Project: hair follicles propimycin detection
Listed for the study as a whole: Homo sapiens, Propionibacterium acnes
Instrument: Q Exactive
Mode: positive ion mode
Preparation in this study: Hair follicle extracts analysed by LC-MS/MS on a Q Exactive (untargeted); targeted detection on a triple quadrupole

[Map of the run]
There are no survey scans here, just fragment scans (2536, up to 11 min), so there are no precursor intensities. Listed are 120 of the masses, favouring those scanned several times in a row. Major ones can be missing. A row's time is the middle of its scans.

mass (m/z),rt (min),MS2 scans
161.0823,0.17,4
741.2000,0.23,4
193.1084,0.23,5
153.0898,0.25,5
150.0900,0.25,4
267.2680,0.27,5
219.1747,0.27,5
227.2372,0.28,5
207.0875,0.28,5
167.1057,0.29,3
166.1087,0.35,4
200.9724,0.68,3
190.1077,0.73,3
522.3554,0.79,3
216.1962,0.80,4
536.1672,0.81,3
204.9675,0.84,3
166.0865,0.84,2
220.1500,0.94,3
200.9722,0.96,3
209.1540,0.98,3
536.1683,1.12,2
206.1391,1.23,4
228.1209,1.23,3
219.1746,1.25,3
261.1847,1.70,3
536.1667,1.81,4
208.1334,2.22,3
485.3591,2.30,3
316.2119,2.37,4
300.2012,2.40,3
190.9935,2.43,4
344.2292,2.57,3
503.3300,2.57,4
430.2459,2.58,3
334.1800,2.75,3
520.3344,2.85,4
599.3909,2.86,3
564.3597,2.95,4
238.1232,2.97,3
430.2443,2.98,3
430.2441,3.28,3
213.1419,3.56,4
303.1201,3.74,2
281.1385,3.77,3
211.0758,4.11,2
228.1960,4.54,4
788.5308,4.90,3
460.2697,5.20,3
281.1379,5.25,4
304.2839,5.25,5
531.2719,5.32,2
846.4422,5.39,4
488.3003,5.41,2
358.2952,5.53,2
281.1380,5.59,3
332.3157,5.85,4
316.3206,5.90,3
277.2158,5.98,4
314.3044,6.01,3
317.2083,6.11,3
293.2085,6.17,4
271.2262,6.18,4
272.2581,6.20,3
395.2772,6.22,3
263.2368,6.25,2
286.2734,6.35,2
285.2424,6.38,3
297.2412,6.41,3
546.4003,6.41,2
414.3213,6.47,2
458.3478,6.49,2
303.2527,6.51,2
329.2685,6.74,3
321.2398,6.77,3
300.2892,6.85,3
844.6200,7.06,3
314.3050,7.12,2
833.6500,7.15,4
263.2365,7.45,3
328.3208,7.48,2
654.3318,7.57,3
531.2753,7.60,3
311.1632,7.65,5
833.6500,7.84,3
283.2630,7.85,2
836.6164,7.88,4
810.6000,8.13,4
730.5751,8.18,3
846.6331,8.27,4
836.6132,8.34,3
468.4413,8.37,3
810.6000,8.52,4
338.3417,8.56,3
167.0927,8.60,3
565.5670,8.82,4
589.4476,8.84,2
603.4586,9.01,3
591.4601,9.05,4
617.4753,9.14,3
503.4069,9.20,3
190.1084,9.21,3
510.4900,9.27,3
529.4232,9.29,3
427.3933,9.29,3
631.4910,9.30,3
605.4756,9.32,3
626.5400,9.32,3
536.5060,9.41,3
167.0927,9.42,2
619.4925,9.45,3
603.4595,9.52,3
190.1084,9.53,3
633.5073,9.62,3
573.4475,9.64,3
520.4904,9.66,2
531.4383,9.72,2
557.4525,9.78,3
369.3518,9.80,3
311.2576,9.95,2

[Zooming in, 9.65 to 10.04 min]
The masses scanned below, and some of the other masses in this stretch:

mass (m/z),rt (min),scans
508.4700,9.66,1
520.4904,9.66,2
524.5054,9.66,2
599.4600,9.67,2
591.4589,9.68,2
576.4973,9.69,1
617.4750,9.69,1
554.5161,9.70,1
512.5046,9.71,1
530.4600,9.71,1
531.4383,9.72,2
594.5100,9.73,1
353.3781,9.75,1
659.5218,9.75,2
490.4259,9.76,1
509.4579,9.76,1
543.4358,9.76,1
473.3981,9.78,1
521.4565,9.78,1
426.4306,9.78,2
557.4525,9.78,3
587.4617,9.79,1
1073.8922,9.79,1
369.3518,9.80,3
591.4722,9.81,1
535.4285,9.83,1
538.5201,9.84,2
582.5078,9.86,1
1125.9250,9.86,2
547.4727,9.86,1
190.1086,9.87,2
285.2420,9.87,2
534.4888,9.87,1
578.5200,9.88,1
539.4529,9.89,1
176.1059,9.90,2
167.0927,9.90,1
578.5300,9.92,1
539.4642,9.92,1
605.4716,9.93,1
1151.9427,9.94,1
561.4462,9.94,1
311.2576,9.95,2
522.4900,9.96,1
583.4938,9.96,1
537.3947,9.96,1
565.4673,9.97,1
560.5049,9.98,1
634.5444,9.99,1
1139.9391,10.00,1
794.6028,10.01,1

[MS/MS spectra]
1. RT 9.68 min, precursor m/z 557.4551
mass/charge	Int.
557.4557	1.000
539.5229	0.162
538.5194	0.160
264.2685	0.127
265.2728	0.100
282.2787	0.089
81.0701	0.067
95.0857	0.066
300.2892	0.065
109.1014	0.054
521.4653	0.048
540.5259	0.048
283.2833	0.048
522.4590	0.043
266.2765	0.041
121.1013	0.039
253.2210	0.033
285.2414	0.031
Tentative composition C36H61O4+. This spectrum alone may not be enough to confirm it.

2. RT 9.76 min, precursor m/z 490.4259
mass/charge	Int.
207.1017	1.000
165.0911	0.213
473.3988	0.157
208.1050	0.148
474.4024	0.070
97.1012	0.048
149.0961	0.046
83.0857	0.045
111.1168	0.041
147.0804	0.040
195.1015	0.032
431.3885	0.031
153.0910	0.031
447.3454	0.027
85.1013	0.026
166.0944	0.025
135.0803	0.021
[M+NH4]+ of alpha-TOCHOPHERYL ACETATE (C31H52O3); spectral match. CC(=O)Oc1c(C)c(C)c2c(c1C)CCC(C)(CCCC(C)CCCC(C)CCCC(C)C)O2 Branching and double-bond position are not determined by this spectrum. Belongs to Lipids and lipid-like molecules / Prenol lipids.
Peaks: m/z 83.0857 C6H11+ | m/z 85.1013 C6H13+ | m/z 97.1012 C7H13+ | m/z 111.1168 C8H15+ | m/z 135.0803 C9H11O+ | m/z 147.0804 C10H11O+ | m/z 149.0961 C10H13O+ | m/z 153.0910 C9H13O2+ | m/z 165.0911 C10H13O2+ | m/z 195.1015 C11H15O3+ | m/z 207.1017 C12H15O3+ | m/z 431.3885 C29H51O2+ (loss of C2H5NO)

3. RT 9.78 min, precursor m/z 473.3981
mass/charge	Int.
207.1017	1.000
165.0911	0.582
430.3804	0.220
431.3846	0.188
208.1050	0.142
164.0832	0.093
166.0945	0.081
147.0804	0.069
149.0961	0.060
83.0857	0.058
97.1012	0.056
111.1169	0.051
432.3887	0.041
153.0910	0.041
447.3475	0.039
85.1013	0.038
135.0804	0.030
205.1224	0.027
Comes out with scan 2, and together they fit one molecule, C31H52O3, as [M+NH4]+ there and [M+H]+ here. Level 3: C31H52O3 | [M+H]+ | alpha-TOCHOPHERYL ACETATE or isomer | CC(=O)Oc1c(C)c(C)c2c(c1C)CCC(C)(CCCC(C)CCCC(C)CCCC(C)C)O2 Chain isomers are possible. Compound class: Lipids and lipid-like molecules > Prenol lipids.
Peaks: m/z 83.0857 C6H11+ | m/z 85.1013 C6H13+ | m/z 97.1012 C7H13+ | m/z 111.1169 C8H15+ | m/z 135.0804 C9H11O+ | m/z 147.0804 C10H11O+ | m/z 149.0961 C10H13O+ | m/z 153.0910 C9H13O2+ | m/z 165.0911 C10H13O2+ | m/z 207.1017 C12H15O3+

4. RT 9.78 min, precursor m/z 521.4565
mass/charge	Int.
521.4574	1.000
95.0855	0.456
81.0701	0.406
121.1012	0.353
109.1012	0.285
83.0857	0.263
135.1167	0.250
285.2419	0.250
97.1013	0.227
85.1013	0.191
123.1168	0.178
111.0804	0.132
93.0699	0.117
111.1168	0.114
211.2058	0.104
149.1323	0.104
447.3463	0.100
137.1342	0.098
Composition C33H61O4+; not identified further. Class: Glycerolipids.
Peaks: m/z 81.0701 C6H9+ | m/z 83.0857 C6H11+ | m/z 85.1013 C6H13+ | m/z 93.0699 C7H9+ | m/z 95.0855 C7H11+ | m/z 97.1013 C7H13+ | m/z 109.1012 C8H13+ | m/z 111.0804 C7H11O+ | m/z 111.1168 C8H15+ | m/z 135.1167 C10H15+ | m/z 149.1323 C11H17+ | m/z 211.2058 C14H27O+ | m/z 285.2419 C17H33O3+ | m/z 521.4574 C33H61O4+ (precursor)

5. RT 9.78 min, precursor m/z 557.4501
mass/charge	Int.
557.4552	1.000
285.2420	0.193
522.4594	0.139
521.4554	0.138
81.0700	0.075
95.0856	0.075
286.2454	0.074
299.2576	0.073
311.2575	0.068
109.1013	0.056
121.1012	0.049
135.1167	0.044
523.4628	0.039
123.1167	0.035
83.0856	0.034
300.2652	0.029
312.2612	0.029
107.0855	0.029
Small ions: 135.1167 C10H15+, 109.1013 C8H13+, 107.0855 C8H11+, 95.0856 C7H11+, 83.0856 C6H11+, 81.0700 C6H9+. No confident formula. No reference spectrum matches.

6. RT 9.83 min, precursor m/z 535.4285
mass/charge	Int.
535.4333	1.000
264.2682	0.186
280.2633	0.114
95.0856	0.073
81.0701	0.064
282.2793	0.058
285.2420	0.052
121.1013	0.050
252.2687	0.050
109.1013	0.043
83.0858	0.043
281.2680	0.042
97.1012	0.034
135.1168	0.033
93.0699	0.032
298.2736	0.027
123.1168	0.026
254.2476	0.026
Small ions: 135.1168 C10H15+, 109.1013 C8H13+, 97.1012 C7H13+, 95.0856 C7H11+, 93.0699 C7H9+, 83.0858 C6H11+, 81.0701 C6H9+. No confident formula. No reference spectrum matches.

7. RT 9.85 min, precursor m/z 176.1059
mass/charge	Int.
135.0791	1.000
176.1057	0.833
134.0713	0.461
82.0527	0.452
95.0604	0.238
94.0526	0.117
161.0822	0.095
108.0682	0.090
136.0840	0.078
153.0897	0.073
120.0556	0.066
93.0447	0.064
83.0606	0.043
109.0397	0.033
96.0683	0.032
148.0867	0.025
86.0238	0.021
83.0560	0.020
No confident formula. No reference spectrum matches.

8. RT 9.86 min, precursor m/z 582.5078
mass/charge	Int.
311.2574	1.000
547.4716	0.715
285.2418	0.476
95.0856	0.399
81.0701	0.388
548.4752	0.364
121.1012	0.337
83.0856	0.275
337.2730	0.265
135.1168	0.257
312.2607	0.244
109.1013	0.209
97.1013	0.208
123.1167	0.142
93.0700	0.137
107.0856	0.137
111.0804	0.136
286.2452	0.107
DG 32:2, C35H64O5, [M+NH4]+; diacylglycerol by its class-specific fragments. Only the total of carbons and double bonds is known.
Peaks: m/z 81.0701 C6H9+ | m/z 83.0856 C6H11+ | m/z 93.0700 C7H9+ | m/z 95.0856 C7H11+ | m/z 97.1013 C7H13+ | m/z 107.0856 C8H11+ | m/z 109.1013 C8H13+ | m/z 111.0804 C7H11O+ | m/z 135.1168 C10H15+ | m/z 285.2418 C17H33O3+ | m/z 311.2574 C19H35O3+ | m/z 337.2730 C21H37O3+ | m/z 547.4716 C35H63O4+ (loss of H2O + NH3)

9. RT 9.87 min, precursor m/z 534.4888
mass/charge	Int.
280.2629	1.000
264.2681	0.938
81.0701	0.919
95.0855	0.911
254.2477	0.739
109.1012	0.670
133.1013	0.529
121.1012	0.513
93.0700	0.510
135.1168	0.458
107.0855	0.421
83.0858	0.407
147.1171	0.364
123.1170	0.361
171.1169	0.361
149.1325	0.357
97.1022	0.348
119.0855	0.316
ceramide; Cer 18:1;O2/16:2; C34H63NO3; [M+H]+. Double-bond positions are not determined.
Peaks: m/z 81.0701 C6H9+ | m/z 83.0858 C6H11+ | m/z 93.0700 C7H9+ | m/z 95.0855 C7H11+ | m/z 97.1022 C7H13+ | m/z 107.0855 C8H11+ | m/z 109.1012 C8H13+ | m/z 119.0855 C9H11+ | m/z 133.1013 C10H13+ | m/z 135.1168 C10H15+ | m/z 147.1171 C11H15+ | m/z 149.1325 C11H17+ | m/z 171.1169 C13H15+ | m/z 254.2477 C16H32NO+ | m/z 264.2681 C18H34N+ | m/z 280.2629 C18H34NO+

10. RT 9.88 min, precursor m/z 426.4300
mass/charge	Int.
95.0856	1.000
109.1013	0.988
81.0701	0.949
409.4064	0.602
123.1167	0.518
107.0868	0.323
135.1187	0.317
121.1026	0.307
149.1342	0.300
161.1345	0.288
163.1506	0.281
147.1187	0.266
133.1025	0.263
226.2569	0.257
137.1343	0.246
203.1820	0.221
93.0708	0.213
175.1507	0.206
Formula candidates: C27H56NO2+, score 0.78. Under C27H56NO2+: fragments: 409.4064 C27H53O2+, 109.1013 C8H13+, 95.0856 C7H11+, 93.0708 C7H9+, 81.0701 C6H9+. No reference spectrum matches.

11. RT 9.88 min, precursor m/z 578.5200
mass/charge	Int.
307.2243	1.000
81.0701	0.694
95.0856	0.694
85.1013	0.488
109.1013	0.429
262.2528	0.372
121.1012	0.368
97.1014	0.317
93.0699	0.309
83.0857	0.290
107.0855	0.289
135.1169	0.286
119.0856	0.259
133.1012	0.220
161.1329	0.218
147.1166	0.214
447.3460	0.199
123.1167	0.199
Small ions: 161.1329 C12H17+, 147.1166 C11H15+, 135.1169 C10H15+, 133.1012 C10H13+, 119.0856 C9H11+, 109.1013 C8H13+, 107.0855 C8H11+, 97.1014 C7H13+, 95.0856 C7H11+, 93.0699 C7H9+, 85.1013 C6H13+, 83.0857 C6H11+, 81.0701 C6H9+. No confident formula. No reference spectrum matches.

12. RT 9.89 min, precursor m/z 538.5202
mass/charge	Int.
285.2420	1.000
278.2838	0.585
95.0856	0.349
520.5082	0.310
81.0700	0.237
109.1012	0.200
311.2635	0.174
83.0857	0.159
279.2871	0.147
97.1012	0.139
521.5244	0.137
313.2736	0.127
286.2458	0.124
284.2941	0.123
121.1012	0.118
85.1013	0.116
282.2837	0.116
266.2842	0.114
Likely formula C34H67NO3 ([M+H]+, ion C34H68NO3+).
Peaks: m/z 81.0700 C6H9+ | m/z 83.0857 C6H11+ | m/z 85.1013 C6H13+ | m/z 95.0856 C7H11+ | m/z 97.1012 C7H13+ | m/z 109.1012 C8H13+ | m/z 266.2842 C18H36N+ | m/z 278.2838 C19H36N+ | m/z 284.2941 C18H38NO+ | m/z 285.2420 C17H33O3+ | m/z 313.2736 C19H37O3+ | m/z 520.5082 C34H66NO2+ (loss of H2O)

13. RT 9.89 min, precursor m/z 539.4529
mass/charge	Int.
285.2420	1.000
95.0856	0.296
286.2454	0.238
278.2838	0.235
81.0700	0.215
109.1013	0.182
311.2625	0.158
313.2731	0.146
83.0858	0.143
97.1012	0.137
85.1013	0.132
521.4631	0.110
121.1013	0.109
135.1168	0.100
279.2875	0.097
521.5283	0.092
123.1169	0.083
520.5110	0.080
Small ions: 135.1168 C10H15+, 109.1013 C8H13+, 97.1012 C7H13+, 95.0856 C7H11+, 85.1013 C6H13+, 83.0858 C6H11+, 81.0700 C6H9+. No confident formula. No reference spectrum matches.

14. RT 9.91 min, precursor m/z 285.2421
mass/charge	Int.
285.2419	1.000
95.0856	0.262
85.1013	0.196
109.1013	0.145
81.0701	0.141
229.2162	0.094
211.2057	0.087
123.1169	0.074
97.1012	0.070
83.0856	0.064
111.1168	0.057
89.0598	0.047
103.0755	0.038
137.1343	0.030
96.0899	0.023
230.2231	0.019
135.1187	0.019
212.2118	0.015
Composition C17H33O3+; not identified further. Possibly formed in the source.
Peaks: m/z 81.0701 C6H9+ | m/z 83.0856 C6H11+ | m/z 85.1013 C6H13+ | m/z 95.0856 C7H11+ | m/z 97.1012 C7H13+ | m/z 103.0755 C5H11O2+ | m/z 109.1013 C8H13+ | m/z 111.1168 C8H15+ | m/z 211.2057 C14H27O+ (loss of C3H6O2) | m/z 229.2162 C14H29O2+ (loss of C3H4O) | m/z 285.2419 C17H33O3+ (precursor)

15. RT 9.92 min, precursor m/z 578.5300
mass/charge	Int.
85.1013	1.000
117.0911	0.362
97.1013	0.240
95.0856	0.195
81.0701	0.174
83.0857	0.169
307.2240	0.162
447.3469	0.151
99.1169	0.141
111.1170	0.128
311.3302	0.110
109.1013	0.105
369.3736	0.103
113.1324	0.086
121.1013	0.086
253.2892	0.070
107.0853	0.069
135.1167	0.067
Likely formula C33H68O6 ([M+NH4]+, ion C33H72NO6+). Class: Organooxygen compounds.
Peaks: m/z 81.0701 C6H9+ | m/z 83.0857 C6H11+ | m/z 85.1013 C6H13+ | m/z 95.0856 C7H11+ | m/z 97.1013 C7H13+ | m/z 99.1169 C7H15+ | m/z 107.0853 C8H11+ | m/z 109.1013 C8H13+ | m/z 111.1170 C8H15+ | m/z 113.1324 C8H17+ | m/z 117.0911 C6H13O2+ | m/z 135.1167 C10H15+ | m/z 253.2892 C18H37+ | m/z 311.3302 C21H43O+
Candidates for C33H68O6 [M+NH4]+, with the chance of each: CCCCCCCCCCCCCCCCCCOCC(C)OCC(C)OCC(C)OCC(C)OCC(C)O: 19% | CCCCCCCCCCCCCCCCCCOC(C)COC(C)COC(C)COC(C)COC(C)CO: 11% | CC(C)CCCCCCCCCCCCCCCOCC(C)OCC(C)OCC(C)OCC(C)OCC(C)O (in silico): 3% | other: 67%

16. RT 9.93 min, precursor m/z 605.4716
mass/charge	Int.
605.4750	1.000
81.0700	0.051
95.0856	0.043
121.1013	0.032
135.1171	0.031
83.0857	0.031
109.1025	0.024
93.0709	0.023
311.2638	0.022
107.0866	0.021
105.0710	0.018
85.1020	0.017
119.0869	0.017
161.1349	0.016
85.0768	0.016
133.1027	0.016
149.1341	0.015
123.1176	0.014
Elutes with scan 15, and the two masses fit one molecule, C33H68O6, as [M+NH4]+ there and [M+2Na-H]+ here. From this scan alone: Small ions: 135.1171 C10H15+, 107.0866 C8H11+, 105.0710 C8H9+, 95.0856 C7H11+, 93.0709 C7H9+, 85.1020 C6H13+, 85.0768 C4H9N2+, 83.0857 C6H11+, 81.0700 C6H9+. No confident formula. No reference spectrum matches.

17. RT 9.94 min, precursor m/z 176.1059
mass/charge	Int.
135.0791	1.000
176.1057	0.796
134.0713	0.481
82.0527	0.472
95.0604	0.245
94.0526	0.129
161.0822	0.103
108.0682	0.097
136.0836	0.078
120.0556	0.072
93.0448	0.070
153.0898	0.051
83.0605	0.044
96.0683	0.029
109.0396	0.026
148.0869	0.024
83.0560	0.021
No confident formula. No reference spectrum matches.

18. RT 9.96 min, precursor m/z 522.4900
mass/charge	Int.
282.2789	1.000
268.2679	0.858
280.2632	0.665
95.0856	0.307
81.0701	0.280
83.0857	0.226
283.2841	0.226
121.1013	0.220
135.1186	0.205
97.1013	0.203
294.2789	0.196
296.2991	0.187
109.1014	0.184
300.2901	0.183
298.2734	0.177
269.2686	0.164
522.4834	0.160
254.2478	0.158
Small ions: 109.1014 C8H13+, 97.1013 C7H13+, 95.0856 C7H11+, 83.0857 C6H11+, 81.0701 C6H9+. No confident formula. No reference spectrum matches.

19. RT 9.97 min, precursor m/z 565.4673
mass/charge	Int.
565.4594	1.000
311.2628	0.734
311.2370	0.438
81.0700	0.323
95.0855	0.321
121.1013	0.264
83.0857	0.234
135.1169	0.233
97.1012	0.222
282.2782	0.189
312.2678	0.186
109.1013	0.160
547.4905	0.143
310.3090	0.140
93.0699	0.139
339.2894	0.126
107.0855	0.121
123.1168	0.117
Small ions: 135.1169 C10H15+, 109.1013 C8H13+, 107.0855 C8H11+, 97.1012 C7H13+, 95.0855 C7H11+, 93.0699 C7H9+, 83.0857 C6H11+, 81.0700 C6H9+. No confident formula. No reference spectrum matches.

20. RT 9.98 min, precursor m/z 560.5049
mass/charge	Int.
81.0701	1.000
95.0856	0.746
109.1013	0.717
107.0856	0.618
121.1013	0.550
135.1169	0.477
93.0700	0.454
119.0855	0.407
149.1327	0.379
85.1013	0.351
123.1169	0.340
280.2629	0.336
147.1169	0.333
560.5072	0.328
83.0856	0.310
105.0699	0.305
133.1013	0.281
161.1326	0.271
Tentative composition C36H66NO3+.
Peaks: m/z 81.0701 C6H9+ | m/z 83.0856 C6H11+ | m/z 85.1013 C6H13+ | m/z 93.0700 C7H9+ | m/z 95.0856 C7H11+ | m/z 105.0699 C8H9+ | m/z 107.0856 C8H11+ | m/z 109.1013 C8H13+ | m/z 119.0855 C9H11+ | m/z 133.1013 C10H13+ | m/z 135.1169 C10H15+ | m/z 147.1169 C11H15+ | m/z 149.1327 C11H17+ | m/z 161.1326 C12H17+ | m/z 280.2629 C18H34NO+ | m/z 560.5072 C36H66NO3+ (precursor)

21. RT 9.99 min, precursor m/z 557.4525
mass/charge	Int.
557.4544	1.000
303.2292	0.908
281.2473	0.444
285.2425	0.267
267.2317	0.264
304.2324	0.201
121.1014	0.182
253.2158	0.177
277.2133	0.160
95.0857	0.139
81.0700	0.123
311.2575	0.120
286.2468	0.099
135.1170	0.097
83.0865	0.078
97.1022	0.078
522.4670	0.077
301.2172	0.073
Small ions: 135.1170 C10H15+, 97.1022 C7H13+, 95.0857 C7H11+, 83.0865 C6H11+, 81.0700 C6H9+. No confident formula. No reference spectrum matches.

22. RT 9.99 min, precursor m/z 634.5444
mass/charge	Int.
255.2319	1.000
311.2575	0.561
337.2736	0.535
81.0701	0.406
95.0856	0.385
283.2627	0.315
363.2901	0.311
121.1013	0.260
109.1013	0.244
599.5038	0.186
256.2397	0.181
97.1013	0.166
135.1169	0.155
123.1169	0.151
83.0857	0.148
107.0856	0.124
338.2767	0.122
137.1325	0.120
Small ions: 137.1325 C10H17+, 135.1169 C10H15+, 109.1013 C8H13+, 107.0856 C8H11+, 97.1013 C7H13+, 95.0856 C7H11+, 83.0857 C6H11+, 81.0701 C6H9+. Formula candidates: C39H72NO5+, score 0.15. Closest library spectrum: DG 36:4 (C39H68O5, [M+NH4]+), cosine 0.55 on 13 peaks; too weak to name it.

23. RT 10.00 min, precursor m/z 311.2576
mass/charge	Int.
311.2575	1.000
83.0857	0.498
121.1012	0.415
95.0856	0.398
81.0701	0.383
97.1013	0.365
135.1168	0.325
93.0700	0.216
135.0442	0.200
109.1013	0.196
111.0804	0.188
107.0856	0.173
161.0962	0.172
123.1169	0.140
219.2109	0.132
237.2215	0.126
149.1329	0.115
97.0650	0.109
Composition C19H35O3+; not identified further.
Peaks: m/z 81.0701 C6H9+ | m/z 83.0857 C6H11+ | m/z 93.0700 C7H9+ | m/z 95.0856 C7H11+ | m/z 97.0650 C6H9O+ | m/z 97.1013 C7H13+ | m/z 107.0856 C8H11+ | m/z 109.1013 C8H13+ | m/z 111.0804 C7H11O+ | m/z 135.1168 C10H15+ | m/z 149.1329 C11H17+ | m/z 161.0962 C11H13O+ | m/z 219.2109 C16H27+ (loss of C3H8O3) | m/z 237.2215 C16H29O+ (loss of C3H6O2) | m/z 311.2575 C19H35O3+ (precursor)

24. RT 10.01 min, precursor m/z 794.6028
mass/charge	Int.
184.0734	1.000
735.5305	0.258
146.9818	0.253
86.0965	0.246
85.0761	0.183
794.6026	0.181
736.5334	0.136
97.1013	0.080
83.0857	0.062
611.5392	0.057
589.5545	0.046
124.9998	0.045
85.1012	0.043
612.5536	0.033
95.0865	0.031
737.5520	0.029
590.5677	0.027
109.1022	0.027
Mass differences fit C3H9N to 735.5305. Small ions: 97.1013 C7H13+, 86.0965 C5H12N+, 85.0761 C4H9N2+, 83.0857 C6H11+. No confident formula. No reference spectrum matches.

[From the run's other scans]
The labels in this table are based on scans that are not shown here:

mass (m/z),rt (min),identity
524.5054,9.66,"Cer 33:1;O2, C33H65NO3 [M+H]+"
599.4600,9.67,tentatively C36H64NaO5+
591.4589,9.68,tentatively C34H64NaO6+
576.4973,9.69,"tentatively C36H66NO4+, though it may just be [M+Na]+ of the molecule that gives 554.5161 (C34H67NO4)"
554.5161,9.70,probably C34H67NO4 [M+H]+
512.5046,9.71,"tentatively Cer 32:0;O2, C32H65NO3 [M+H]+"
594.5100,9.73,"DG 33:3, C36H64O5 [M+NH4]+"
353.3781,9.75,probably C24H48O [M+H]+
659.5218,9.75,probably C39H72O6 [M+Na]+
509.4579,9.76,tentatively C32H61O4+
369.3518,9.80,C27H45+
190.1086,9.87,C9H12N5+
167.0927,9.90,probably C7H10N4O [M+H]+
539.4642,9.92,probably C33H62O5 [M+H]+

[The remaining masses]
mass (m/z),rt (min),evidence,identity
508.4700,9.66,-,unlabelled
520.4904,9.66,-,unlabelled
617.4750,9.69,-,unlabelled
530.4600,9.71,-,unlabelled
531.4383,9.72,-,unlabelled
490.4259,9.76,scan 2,"putatively alpha-TOCHOPHERYL ACETATE or an isomer, C31H52O3 [M+NH4]+"
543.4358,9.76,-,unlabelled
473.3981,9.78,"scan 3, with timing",probably [M+H]+ of the molecule that gives 490.4259 (putatively alpha-TOCHOPHERYL ACETATE or an isomer)
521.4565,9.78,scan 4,C33H61O4+
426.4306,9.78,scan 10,unlabelled
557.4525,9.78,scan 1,tentatively C36H61O4+
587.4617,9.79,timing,probably [M+Na]+ of the molecule that gives 582.5078 (DG 32:2)
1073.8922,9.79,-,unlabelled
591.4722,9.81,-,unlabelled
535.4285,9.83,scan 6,unlabelled
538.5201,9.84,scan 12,probably C34H67NO3 [M+H]+
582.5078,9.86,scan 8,"DG 32:2, C35H64O5 [M+NH4]+"
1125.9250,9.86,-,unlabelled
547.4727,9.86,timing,probably [M+H-H2O]+ of the molecule that gives 582.5078 (DG 32:2)
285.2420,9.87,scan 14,C17H33O3+
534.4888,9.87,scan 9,"Cer 18:1;O2/16:2, C34H63NO3 [M+H]+"
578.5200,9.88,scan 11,unlabelled
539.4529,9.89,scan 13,unlabelled
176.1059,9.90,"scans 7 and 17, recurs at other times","unlabelled (perhaps background, or a peak's tail)"
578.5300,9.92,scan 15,probably C33H68O6 [M+NH4]+
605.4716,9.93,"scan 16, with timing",probably [M+2Na-H]+ of the molecule that gives 578.5300 (C33H68O6)
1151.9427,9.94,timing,probably [2M+Na]+ of the molecule that gives 582.5078 (DG 32:2)
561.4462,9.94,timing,probably [M+Na]+ of the molecule that gives 539.4642 (C33H62O5)
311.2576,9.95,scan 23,C19H35O3+
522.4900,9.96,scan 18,unlabelled
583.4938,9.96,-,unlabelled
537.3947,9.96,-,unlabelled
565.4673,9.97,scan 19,unlabelled
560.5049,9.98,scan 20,tentatively C36H66NO3+
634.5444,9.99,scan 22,unlabelled
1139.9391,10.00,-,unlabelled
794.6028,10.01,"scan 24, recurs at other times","unlabelled (perhaps background, or a peak's tail)"

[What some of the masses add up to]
- At 9.76 min, 2 masses probably come from one molecule, putatively alpha-TOCHOPHERYL ACETATE or an isomer (C31H52O3): 490.4259 [M+NH4]+ and 473.3981 [M+H]+.
- At 9.86 min, 4 masses probably come from one molecule, DG 32:2 (C35H64O5): 582.5078 [M+NH4]+, 587.4617 [M+Na]+, 547.4727 [M+H-H2O]+ and 1151.9427 [2M+Na]+.
- At 9.92 min, 2 masses probably come from one molecule, C33H68O6: 578.5300 [M+NH4]+ and 605.4716 [M+2Na-H]+.
- At 9.92 min, 2 masses probably come from one molecule, C33H62O5: 539.4642 [M+H]+ and 561.4462 [M+Na]+.